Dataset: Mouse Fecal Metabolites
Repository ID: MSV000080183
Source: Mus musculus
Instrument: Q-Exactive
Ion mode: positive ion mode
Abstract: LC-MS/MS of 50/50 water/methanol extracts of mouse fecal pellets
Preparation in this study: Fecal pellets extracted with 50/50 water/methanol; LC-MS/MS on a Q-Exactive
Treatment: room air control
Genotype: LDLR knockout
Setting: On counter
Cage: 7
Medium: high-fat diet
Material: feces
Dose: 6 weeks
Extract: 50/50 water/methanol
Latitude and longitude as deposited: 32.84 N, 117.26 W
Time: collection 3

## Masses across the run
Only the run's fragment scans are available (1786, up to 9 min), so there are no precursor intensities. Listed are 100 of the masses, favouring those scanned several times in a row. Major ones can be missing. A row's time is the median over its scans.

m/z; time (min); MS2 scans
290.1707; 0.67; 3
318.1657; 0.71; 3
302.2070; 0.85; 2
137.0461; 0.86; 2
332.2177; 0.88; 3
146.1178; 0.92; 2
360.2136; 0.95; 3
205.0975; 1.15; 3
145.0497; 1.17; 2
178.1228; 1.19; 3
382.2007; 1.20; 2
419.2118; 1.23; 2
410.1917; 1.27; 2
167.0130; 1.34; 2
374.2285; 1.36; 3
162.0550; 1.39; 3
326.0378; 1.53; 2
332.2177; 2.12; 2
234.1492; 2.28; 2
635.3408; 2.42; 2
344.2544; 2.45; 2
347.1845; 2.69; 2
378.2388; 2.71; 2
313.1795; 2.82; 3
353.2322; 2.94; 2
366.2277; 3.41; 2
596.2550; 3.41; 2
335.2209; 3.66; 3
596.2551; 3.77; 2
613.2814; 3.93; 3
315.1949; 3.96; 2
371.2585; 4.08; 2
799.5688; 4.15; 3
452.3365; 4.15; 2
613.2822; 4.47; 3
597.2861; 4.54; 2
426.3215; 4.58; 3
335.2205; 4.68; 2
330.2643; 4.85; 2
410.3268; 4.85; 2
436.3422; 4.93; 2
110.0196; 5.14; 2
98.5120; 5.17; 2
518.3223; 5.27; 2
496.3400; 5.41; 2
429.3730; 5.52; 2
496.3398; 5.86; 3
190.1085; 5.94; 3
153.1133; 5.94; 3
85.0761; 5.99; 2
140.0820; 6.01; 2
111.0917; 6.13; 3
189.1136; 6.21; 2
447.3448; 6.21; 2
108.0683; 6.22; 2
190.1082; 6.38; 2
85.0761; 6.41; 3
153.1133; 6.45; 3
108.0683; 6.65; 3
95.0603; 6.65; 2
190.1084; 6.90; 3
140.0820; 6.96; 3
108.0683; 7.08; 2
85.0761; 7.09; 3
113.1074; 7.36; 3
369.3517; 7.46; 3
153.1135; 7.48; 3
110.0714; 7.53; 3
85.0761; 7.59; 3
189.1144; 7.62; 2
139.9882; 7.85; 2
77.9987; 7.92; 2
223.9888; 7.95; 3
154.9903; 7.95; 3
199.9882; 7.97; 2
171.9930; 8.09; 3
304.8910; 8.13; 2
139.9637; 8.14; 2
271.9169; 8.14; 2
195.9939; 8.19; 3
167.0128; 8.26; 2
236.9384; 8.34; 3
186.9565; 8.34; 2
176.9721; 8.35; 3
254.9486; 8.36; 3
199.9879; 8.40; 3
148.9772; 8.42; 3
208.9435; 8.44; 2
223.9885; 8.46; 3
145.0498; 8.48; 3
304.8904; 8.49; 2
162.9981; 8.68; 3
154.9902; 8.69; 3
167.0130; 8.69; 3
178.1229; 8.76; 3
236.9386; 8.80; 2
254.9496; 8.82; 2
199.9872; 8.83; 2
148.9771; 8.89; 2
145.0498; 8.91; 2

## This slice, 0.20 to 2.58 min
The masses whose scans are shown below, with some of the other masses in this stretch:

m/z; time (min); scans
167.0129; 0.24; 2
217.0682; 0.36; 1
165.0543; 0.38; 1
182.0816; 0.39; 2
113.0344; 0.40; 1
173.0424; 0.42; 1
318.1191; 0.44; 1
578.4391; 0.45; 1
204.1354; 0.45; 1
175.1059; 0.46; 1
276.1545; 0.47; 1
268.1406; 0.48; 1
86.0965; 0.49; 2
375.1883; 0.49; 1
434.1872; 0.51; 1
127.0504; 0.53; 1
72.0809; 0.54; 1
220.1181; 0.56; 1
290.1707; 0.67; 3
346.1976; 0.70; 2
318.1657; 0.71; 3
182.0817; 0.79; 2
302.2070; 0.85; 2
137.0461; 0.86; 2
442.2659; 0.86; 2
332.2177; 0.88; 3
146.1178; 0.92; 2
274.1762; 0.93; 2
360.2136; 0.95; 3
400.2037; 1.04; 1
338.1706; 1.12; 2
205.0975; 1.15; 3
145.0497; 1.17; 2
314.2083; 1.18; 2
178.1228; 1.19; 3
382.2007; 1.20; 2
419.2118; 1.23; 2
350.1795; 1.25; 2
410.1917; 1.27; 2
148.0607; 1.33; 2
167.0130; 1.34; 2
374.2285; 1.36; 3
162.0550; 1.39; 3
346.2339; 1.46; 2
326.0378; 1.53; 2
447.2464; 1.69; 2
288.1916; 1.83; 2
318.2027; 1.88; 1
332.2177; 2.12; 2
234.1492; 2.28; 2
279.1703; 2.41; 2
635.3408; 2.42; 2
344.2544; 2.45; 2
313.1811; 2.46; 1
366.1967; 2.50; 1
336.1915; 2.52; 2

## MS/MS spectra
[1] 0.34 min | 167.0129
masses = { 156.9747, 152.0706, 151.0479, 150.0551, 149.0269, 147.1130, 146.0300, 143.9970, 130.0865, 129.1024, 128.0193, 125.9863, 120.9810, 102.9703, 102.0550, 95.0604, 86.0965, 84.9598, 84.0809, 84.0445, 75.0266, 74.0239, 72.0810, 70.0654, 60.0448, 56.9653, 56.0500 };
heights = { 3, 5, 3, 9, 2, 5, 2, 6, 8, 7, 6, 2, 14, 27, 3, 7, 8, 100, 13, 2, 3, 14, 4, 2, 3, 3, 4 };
Reads as calcium adduct ion (CaC5H7N2O2+). A better scan would help confirm this. Confidence 0.86.

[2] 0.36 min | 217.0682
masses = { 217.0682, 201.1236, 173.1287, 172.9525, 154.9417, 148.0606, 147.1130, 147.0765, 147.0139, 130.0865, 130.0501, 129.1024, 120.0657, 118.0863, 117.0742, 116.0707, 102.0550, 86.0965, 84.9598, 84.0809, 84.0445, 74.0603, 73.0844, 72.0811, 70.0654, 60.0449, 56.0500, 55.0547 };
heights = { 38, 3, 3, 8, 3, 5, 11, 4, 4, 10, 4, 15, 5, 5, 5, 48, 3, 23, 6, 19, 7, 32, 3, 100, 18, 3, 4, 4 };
Small ions: 84.0445 C4H6NO+, 74.0603 C3H8NO+, 70.0654 C4H8N+. Possible markers: 70.0654 (proline immonium). No confident formula. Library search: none.

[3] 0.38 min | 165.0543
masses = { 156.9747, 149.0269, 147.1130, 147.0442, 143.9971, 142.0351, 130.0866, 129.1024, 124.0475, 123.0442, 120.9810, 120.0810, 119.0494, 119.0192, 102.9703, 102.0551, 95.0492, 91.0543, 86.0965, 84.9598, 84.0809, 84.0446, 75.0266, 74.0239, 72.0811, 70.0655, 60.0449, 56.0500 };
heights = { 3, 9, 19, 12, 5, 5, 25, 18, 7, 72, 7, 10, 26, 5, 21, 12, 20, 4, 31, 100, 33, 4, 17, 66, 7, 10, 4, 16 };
Neutral losses: H2O to 147.0442, C2H2O to 123.0442, CH2O2 to 119.0494. Small ions: 102.0551 C4H8NO2+, 86.0965 C5H12N+, 56.0500 C3H6N+. Possible markers: 86.0965 (leucine or isoleucine immonium). No confident formula. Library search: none.

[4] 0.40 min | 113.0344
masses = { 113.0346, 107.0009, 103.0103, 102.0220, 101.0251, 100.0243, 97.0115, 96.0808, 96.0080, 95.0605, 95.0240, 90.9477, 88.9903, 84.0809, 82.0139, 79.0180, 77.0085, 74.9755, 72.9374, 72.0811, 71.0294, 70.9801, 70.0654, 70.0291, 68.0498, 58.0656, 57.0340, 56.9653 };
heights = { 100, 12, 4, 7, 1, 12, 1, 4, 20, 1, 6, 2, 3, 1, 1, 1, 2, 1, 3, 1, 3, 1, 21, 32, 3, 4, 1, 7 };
[M+H]+ of C4H4N2O2; best candidate, uncertain: Uracil, O=c1cc[nH]c(=O)[nH]1.

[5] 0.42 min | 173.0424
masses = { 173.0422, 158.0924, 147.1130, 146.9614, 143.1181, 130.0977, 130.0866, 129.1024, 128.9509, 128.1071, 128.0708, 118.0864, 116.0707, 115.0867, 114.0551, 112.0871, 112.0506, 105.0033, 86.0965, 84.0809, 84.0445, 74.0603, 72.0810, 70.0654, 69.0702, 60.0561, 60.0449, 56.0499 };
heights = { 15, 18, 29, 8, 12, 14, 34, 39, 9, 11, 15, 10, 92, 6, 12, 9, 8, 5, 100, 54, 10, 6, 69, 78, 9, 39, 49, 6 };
No confident formula. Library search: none.

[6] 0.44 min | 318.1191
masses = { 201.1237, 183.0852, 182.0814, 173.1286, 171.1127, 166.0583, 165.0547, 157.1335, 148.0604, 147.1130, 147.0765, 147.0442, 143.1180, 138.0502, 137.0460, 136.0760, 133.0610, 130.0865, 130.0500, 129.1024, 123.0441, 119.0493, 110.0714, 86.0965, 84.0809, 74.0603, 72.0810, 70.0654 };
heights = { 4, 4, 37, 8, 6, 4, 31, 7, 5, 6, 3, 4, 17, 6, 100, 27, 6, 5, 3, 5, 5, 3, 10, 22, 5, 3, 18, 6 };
Small ions: 86.0965 C5H12N+, 84.0809 C5H10N+, 72.0810 C4H10N+, 70.0654 C4H8N+. Possible markers: 86.0965 (leucine or isoleucine immonium). No confident formula. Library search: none.

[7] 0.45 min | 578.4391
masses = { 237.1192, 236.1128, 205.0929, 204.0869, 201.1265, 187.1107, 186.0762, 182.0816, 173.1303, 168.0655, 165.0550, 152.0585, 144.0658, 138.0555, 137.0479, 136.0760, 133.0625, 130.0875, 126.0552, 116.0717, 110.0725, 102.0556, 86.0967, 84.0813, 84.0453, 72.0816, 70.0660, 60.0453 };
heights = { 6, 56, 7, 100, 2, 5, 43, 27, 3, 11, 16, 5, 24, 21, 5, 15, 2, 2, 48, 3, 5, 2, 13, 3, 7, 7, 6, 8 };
Small ions: 144.0658 C6H10NO3+, 86.0967 C5H12N+, 84.0453 C4H6NO+, 72.0816 C4H10N+, 70.0660 C4H8N+, 60.0453 C2H6NO+. Formula candidates: C34H60NO6+, score 0.45. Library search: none.

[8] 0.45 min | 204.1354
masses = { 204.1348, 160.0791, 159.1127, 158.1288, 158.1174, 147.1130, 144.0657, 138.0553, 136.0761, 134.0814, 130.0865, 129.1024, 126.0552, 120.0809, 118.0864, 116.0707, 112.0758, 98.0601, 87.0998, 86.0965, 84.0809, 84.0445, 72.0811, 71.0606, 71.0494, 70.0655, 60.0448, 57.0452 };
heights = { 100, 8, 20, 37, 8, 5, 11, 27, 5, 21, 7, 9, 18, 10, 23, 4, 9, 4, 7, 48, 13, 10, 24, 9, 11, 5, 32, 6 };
Ion C8H18N3O3+, likely [M+H]+ of C8H17N3O3; structure open. Confidence 0.76.
Peaks: 57.0452 = C2H5N2+ loss of C6H13NO3; 60.0448 = C2H6NO+ loss of C6H12N2O2; 70.0655 = C4H8N+ loss of C4H10N2O3; 71.0494 = C4H7O+ loss of C4H11N3O2; 71.0606 = C3H7N2+ loss of C5H11NO3; 72.0811 = C4H10N+ loss of C4H8N2O3; 84.0445 = C4H6NO+ loss of C4H12N2O2; 84.0809 = C5H10N+ loss of C3H8N2O3; 86.0965 = C5H12N+ loss of C3H6N2O3; 98.0601 = C5H8NO+ loss of C3H10N2O2; 112.0758 = C6H10NO+ loss of C2H8N2O2; 116.0707 = C5H10NO2+ loss of C3H8N2O; 118.0864 = C5H12NO2+ loss of C3H6N2O; 126.0552 = C6H8NO2+; 129.1024 = C6H13N2O+ loss of C2H5NO2; 130.0865 = C6H12NO2+ loss of C2H6N2O; 134.0814 = C5H12NO3+ loss of C3H6N2; 144.0657 = C6H10NO3+ loss of C2H8N2; 147.1130 = C6H15N2O2+ loss of C2H3NO; 158.1288 = C7H16N3O+ loss of CH2O2; 159.1127 = C7H15N2O2+ loss of CH3NO; 204.1348 = C8H18N3O3+ (precursor)

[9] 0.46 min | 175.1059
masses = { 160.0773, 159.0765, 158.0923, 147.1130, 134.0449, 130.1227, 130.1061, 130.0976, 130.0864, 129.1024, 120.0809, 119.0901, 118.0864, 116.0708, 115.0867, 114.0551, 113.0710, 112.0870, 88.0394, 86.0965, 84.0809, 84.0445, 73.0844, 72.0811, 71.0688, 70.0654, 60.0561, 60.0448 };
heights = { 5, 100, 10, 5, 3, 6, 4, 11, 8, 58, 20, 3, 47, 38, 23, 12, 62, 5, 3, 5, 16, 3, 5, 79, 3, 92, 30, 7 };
Tentatively Gly-Val, CC(C)C(NC(=O)CN)C(=O)O or a related isomer (C7H14N2O3, [M+H]+). Confidence 0.59.
Peaks: 60.0448 = C2H6NO+ loss of C5H9NO2; 70.0654 = C4H8N+ loss of C3H7NO3; 72.0811 = C4H10N+ loss of C3H5NO3; 84.0809 = C5H10N+ loss of C2H5NO3; 86.0965 = C5H12N+ loss of C2H3NO3; 113.0710 = C5H9N2O+ loss of C2H6O2; 114.0551 = C5H8NO2+ loss of C2H7NO; 115.0867 = C5H11N2O+ loss of C2H4O2; 116.0708 = C5H10NO2+ loss of C2H5NO; 118.0864 = C5H12NO2+ loss of C2H3NO; 129.1024 = C6H13N2O+ loss of CH2O2; 130.0864 = C6H12NO2+ loss of CH3NO; 147.1130 = C6H15N2O2+ loss of CO; 159.0765 = C6H11N2O3+ loss of CH4
Structure candidates for C7H14N2O3 [M+H]+, most likely first: Gly-Val, CC(C)C(NC(=O)CN)C(=O)O 0.45; other 0.55

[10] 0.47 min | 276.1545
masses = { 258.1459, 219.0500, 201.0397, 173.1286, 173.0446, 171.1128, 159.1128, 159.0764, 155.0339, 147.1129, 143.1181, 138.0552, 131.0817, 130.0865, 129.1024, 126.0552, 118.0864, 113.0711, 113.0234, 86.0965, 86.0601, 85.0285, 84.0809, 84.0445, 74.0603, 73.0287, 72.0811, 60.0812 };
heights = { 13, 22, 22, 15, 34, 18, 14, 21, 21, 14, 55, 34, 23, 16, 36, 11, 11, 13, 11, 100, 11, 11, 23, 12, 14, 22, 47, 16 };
Ion C11H22N3O5+, likely [M+H]+ of C11H21N3O5; structure open. A better scan would help confirm this. Confidence 0.77.
Peaks: 60.0812 = C3H10N+; 72.0811 = C4H10N+; 73.0287 = C3H5O2+; 74.0603 = C3H8NO+; 84.0445 = C4H6NO+ loss of C7H16N2O4; 84.0809 = C5H10N+ loss of C6H12N2O5; 85.0285 = C4H5O2+ loss of C7H17N3O3; 86.0601 = C4H8NO+ loss of C7H14N2O4; 86.0965 = C5H12N+ loss of C6H10N2O5; 113.0234 = C5H5O3+ loss of C6H17N3O2; 113.0711 = C5H9N2O+ loss of C6H13NO4; 118.0864 = C5H12NO2+ loss of C6H10N2O3; 126.0552 = C6H8NO2+ loss of C5H14N2O3; 129.1024 = C6H13N2O+ loss of C5H9NO4; 130.0865 = C6H12NO2+ loss of C5H10N2O3; 131.0817 = C5H11N2O2+ loss of C6H11NO3; 138.0552 = C7H8NO2+; 143.1181 = C7H15N2O+ loss of C4H7NO4; 147.1129 = C6H15N2O2+ loss of C5H7NO3; 159.0764 = C6H11N2O3+ loss of C5H11NO2; 159.1128 = C7H15N2O2+ loss of C4H7NO3; 171.1128 = C8H15N2O2+ loss of C3H7NO3; 173.0446 = C7H9O5+ loss of C4H13N3; 173.1286 = C8H17N2O2+ loss of C3H5NO3; 258.1459 = C11H20N3O4+ loss of H2O
Structure candidates for C11H21N3O5 [M+H]+, most likely first: Ser-Gly-Leu, CC(C)CC(NC(=O)CNC(=O)C(N)CO)C(=O)O 0.15; Ser-Gly-Ile, CCC(C)C(NC(=O)CNC(=O)C(N)CO)C(=O)O 0.06; other 0.79

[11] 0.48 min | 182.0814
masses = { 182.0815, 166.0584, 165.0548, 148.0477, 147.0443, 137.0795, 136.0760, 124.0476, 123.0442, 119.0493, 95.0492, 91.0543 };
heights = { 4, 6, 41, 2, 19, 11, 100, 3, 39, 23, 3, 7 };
[M+H]+ of Tyrosine (C9H11NO3); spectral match. NC(Cc1ccc(O)cc1)C(=O)O.
Peaks: 91.0543 = C7H7+ loss of C2H5NO3; 95.0492 = C6H7O+ loss of C3H5NO2; 119.0493 = C8H7O+ loss of CH5NO2; 123.0442 = C7H7O2+ loss of C2H5NO; 136.0760 = C8H10NO+ loss of CH2O2; 147.0443 = C9H7O2+ loss of H2O + NH3; 165.0548 = C9H9O3+ loss of NH3; 182.0815 = C9H12NO3+ (precursor)

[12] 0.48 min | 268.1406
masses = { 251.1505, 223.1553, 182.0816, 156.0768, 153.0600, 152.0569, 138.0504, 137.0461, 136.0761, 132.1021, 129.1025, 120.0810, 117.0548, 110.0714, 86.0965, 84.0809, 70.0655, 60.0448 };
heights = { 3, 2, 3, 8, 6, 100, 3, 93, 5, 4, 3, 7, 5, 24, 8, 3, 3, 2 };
Ion C11H18N5O3+, likely [M+H]+ of C11H17N5O3; structure open. A better scan would help confirm this. Confidence 0.82.
Peaks: 86.0965 = C5H12N+ loss of C6H6N4O3; 110.0714 = C5H8N3+ loss of C6H10N2O3; 117.0548 = C5H9O3+ loss of C6H9N5; 120.0810 = C8H10N+ loss of C3H8N4O3; 136.0761 = C8H10NO+ loss of C3H8N4O2; 137.0461 = C5H5N4O+ loss of C6H13NO2; 152.0569 = C5H6N5O+ loss of C6H12O2; 156.0768 = C6H10N3O2+ loss of C5H8N2O

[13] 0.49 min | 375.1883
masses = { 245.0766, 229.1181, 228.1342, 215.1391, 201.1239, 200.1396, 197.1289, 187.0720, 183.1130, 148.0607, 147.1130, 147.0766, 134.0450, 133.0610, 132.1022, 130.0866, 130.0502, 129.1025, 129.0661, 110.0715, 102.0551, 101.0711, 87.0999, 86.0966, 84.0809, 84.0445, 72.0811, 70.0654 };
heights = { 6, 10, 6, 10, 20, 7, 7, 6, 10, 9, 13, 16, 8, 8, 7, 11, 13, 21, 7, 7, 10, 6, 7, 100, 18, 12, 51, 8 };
Tentatively Leu-Asp-Gln, CC(C)CC(N)C(=O)NC(CC(=O)O)C(=O)NC(CCC(N)=O)C(=O)O or a related isomer (C15H26N4O7, [M+H]+). Confidence 0.52.
Peaks: 70.0654 = C4H8N+; 72.0811 = C4H10N+; 84.0445 = C4H6NO+; 84.0809 = C5H10N+; 86.0966 = C5H12N+; 101.0711 = C4H9N2O+; 102.0551 = C4H8NO2+; 110.0715 = C5H8N3+; 129.0661 = C5H9N2O2+; 129.1025 = C6H13N2O+; 130.0502 = C5H8NO3+; 130.0866 = C6H12NO2+; 132.1022 = C6H14NO2+; 133.0610 = C4H9N2O3+; 134.0450 = C4H8NO4+; 147.0766 = C5H11N2O3+; 147.1130 = C6H15N2O2+; 148.0607 = C5H10NO4+; 183.1130 = C9H15N2O2+ loss of C6H12N2O5; 187.0720 = C7H11N2O4+ loss of C8H16N2O3; 197.1289 = C10H17N2O2+ loss of C5H10N2O5; 200.1396 = C9H18N3O2+ loss of C6H9NO5; 201.1239 = C9H17N2O3+ loss of C6H10N2O4; 215.1391 = C10H19N2O3+ loss of C5H8N2O4; 228.1342 = C10H18N3O3+ loss of C5H9NO4; 229.1181 = C10H17N2O4+ loss of C5H10N2O3; 245.0766 = C9H13N2O6+ loss of C6H14N2O
Structure candidates for C15H26N4O7 [M+H]+, most likely first: Leu-Asp-Gln, CC(C)CC(N)C(=O)NC(CC(=O)O)C(=O)NC(CCC(N)=O)C(=O)O 0.16; other 0.84

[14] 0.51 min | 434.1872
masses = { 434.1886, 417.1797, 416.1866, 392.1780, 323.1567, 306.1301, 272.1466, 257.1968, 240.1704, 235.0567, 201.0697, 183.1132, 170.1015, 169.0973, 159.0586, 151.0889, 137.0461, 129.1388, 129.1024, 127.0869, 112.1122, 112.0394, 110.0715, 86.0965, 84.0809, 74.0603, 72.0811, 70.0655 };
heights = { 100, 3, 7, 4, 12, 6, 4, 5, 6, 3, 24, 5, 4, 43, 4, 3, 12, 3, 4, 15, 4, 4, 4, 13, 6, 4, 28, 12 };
Ion C17H32N5O4S2+, likely [M+H]+ of C17H31N5O4S2; structure open. Confidence 0.84.
Peaks: 70.0655 = C4H8N+; 72.0811 = C4H10N+; 74.0603 = C3H8NO+; 84.0809 = C5H10N+; 86.0965 = C5H12N+; 110.0715 = C5H8N3+; 112.0394 = C5H6NO2+; 112.1122 = C7H14N+; 127.0869 = C6H11N2O+; 129.1024 = C6H13N2O+; 129.1388 = C7H17N2+; 159.0586 = C6H11N2OS+; 169.0973 = C8H13N2O2+; 183.1132 = C9H15N2O2+; 240.1704 = C12H22N3O2+ loss of C5H10N2O2S2; 257.1968 = C12H25N4O2+ loss of C5H7NO2S2; 306.1301 = C12H24N3O2S2+ loss of C5H8N2O2; 323.1567 = C12H27N4O2S2+ loss of C5H5NO2; 392.1780 = C15H30N5O3S2+ loss of C2H2O; 434.1886 = C17H32N5O4S2+ (precursor)

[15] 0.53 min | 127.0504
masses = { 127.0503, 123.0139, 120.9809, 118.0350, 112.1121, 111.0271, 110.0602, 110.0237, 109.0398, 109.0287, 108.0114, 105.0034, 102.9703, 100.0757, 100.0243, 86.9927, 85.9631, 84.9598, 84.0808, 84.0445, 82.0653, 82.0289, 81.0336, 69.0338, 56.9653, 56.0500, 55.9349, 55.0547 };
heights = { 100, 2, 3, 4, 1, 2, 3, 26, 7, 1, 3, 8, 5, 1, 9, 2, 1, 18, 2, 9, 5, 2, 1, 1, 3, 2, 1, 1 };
[M+H]+ of C5H6N2O2, probably Thymine, Cc1cnc(O)nc1O.

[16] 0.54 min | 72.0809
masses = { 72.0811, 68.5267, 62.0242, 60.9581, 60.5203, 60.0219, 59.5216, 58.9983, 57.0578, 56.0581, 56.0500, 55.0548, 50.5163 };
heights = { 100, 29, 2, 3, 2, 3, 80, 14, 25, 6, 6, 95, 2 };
The ion is C4H10N+. Possibly formed in the source.

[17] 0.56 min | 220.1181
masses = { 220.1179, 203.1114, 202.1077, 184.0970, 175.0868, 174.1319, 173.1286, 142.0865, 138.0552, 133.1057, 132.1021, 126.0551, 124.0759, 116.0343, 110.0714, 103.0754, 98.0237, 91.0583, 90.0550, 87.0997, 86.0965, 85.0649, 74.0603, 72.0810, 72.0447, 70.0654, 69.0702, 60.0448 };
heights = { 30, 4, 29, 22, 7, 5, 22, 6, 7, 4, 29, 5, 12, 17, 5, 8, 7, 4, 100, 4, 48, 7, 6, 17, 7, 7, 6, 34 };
[M+H]+ of C9H17NO5, probably pantothenic acid, CC(C)(CO)C(O)C(=O)NCCC(=O)O. Confidence 0.81.
Peaks: 60.0448 = C2H6NO+ loss of C7H12O4; 69.0702 = C5H9+ loss of C4H9NO5; 70.0654 = C4H8N+ loss of C5H10O5; 72.0447 = C3H6NO+ loss of C6H12O4; 72.0810 = C4H10N+ loss of C5H8O5; 74.0603 = C3H8NO+ loss of C6H10O4; 85.0649 = C5H9O+ loss of C4H9NO4; 86.0965 = C5H12N+ loss of C4H6O5; 90.0550 = C3H8NO2+ loss of C6H10O3; 98.0237 = C4H4NO2+; 103.0754 = C5H11O2+ (piece *C(O)C(C)(C)CO); 116.0343 = C4H6NO3+ (piece *C(=O)NCCC(=O)O); 124.0759 = C7H10NO+; 126.0551 = C6H8NO2+; 132.1021 = C6H14NO2+ loss of C3H4O3; 138.0552 = C7H8NO2+; 142.0865 = C7H12NO2+ loss of C2H6O3; 184.0970 = C9H14NO3+ loss of 2 H2O; 202.1077 = C9H16NO4+ loss of H2O; 220.1179 = C9H18NO5+ (precursor)
Structure candidates for C9H17NO5 [M+H]+, most likely first: pantothenic acid, CC(C)(CO)C(O)C(=O)NCCC(=O)O 0.81; other 0.19

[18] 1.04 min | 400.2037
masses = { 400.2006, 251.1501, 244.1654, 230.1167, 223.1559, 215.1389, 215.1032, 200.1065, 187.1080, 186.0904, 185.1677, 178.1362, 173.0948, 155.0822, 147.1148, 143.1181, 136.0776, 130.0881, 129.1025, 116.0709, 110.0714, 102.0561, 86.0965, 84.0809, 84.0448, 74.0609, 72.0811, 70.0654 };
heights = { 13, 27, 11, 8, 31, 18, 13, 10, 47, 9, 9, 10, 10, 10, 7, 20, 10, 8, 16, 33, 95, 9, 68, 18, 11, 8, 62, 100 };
Small ions: 116.0709 C5H10NO2+, 102.0561 C4H8NO2+, 86.0965 C5H12N+, 84.0809 C5H10N+, 84.0448 C4H6NO+, 74.0609 C3H8NO+, 72.0811 C4H10N+, 70.0654 C4H8N+. Possible markers: 86.0965 (leucine or isoleucine immonium), 84.0809 (lysine or pipecolate immonium), 70.0654 (proline immonium). No confident formula. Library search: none.

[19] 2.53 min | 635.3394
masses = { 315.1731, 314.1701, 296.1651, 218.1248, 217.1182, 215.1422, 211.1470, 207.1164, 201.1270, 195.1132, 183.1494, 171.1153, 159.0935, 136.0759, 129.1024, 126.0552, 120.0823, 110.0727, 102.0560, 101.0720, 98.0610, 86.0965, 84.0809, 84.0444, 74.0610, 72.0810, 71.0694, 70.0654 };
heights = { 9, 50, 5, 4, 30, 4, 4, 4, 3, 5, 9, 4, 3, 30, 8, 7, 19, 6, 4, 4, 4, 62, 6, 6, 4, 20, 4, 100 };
Ion formula probably C30H47N6O9+. A better scan would help confirm this. Confidence 0.87.
Peaks: 70.0654 = C4H8N+; 72.0810 = C4H10N+; 84.0444 = C4H6NO+; 84.0809 = C5H10N+; 86.0965 = C5H12N+; 101.0720 = C4H9N2O+; 126.0552 = C6H8NO2+; 129.1024 = C6H13N2O+; 136.0759 = C8H10NO+; 183.1494 = C10H19N2O+; 195.1132 = C10H15N2O2+; 207.1164 = C16H15+; 296.1651 = C19H22NO2+; 314.1701 = C14H24N3O5+

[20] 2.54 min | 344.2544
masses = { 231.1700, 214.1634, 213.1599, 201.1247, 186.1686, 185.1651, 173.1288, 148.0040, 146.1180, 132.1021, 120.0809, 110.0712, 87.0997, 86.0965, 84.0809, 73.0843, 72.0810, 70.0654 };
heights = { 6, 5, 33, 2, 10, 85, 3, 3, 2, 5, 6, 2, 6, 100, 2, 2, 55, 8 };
Ion C17H34N3O4+, likely [M+H]+ of C17H33N3O4; structure open. Confidence 0.99.
Peaks: 70.0654 = C4H8N+; 72.0810 = C4H10N+; 86.0965 = C5H12N+; 120.0809 = C8H10N+; 132.1021 = C6H14NO2+; 185.1651 = C10H21N2O+ loss of C7H13NO3; 213.1599 = C11H21N2O2+ loss of C6H13NO2; 231.1700 = C11H23N2O3+ loss of C6H11NO
Structure candidates for C17H33N3O4 [M+H]+, most likely first: Val-Ile-Ile, CCC(C)C(NC(=O)C(NC(=O)C(N)C(C)C)C(C)CC)C(=O)O 0.06; Val-Ile-Leu, CCC(C)C(NC(=O)C(N)C(C)C)C(=O)NC(CC(C)C)C(=O)O 0.04; Val-Leu-Ile, CCC(C)C(NC(=O)C(CC(C)C)NC(=O)C(N)C(C)C)C(=O)O 0.03; other 0.87

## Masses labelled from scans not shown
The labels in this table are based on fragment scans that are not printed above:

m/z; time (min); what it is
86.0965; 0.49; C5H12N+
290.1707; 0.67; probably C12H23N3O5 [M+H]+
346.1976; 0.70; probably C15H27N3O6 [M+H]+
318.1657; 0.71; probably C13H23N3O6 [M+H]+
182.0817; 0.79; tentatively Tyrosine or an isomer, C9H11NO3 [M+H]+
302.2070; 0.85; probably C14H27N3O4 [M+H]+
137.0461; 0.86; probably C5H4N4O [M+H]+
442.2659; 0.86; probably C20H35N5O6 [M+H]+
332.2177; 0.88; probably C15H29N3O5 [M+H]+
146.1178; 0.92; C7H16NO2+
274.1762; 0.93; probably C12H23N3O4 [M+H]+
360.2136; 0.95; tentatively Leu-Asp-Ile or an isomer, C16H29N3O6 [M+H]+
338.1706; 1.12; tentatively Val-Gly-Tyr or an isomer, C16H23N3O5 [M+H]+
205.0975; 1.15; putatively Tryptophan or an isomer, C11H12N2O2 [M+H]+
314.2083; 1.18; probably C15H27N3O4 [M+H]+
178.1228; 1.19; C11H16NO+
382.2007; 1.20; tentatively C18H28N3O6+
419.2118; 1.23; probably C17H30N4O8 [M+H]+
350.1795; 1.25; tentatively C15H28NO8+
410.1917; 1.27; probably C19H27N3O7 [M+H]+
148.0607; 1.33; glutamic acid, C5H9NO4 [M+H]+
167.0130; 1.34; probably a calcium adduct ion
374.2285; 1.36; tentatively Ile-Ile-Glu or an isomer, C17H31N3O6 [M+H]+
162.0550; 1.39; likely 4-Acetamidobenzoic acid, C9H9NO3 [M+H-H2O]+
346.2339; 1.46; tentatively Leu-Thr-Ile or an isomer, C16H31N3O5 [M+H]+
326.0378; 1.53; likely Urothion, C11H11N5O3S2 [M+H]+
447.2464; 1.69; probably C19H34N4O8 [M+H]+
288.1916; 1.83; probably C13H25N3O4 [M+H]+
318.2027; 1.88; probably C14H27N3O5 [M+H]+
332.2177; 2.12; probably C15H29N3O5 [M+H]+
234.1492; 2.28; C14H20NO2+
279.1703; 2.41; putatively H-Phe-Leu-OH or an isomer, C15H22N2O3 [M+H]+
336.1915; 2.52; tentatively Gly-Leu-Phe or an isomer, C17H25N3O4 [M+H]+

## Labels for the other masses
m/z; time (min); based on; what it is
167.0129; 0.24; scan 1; probably a calcium adduct ion
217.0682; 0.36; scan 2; unknown
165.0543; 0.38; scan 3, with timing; probably [M+H-NH3]+ of the molecule that gives 182.0816 (putatively Tyrosine)
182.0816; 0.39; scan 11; putatively Tyrosine, C9H11NO3 [M+H]+
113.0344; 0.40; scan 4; tentatively Uracil, C4H4N2O2 [M+H]+
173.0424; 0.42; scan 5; unknown
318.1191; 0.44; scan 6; unknown
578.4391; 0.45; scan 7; unknown
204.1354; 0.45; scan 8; probably C8H17N3O3 [M+H]+
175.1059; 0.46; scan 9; tentatively Gly-Val or an isomer, C7H14N2O3 [M+H]+
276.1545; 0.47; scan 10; probably C11H21N3O5 [M+H]+
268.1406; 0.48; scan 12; probably C11H17N5O3 [M+H]+
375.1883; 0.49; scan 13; tentatively Leu-Asp-Gln or an isomer, C15H26N4O7 [M+H]+
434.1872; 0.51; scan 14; probably C17H31N5O4S2 [M+H]+
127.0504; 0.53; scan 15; likely Thymine, C5H6N2O2 [M+H]+
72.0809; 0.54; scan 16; probably C4H10N+
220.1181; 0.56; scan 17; likely pantothenic acid, C9H17NO5 [M+H]+
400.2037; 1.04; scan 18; unknown
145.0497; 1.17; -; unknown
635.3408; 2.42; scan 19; tentatively C30H47N6O9+
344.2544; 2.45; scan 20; probably C17H33N3O4 [M+H]+
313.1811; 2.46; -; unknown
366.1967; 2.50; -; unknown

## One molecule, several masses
- At 0.39 min, 2 masses probably come from one molecule, putatively Tyrosine (C9H11NO3): 182.0816 [M+H]+ and 165.0543 [M+H-NH3]+.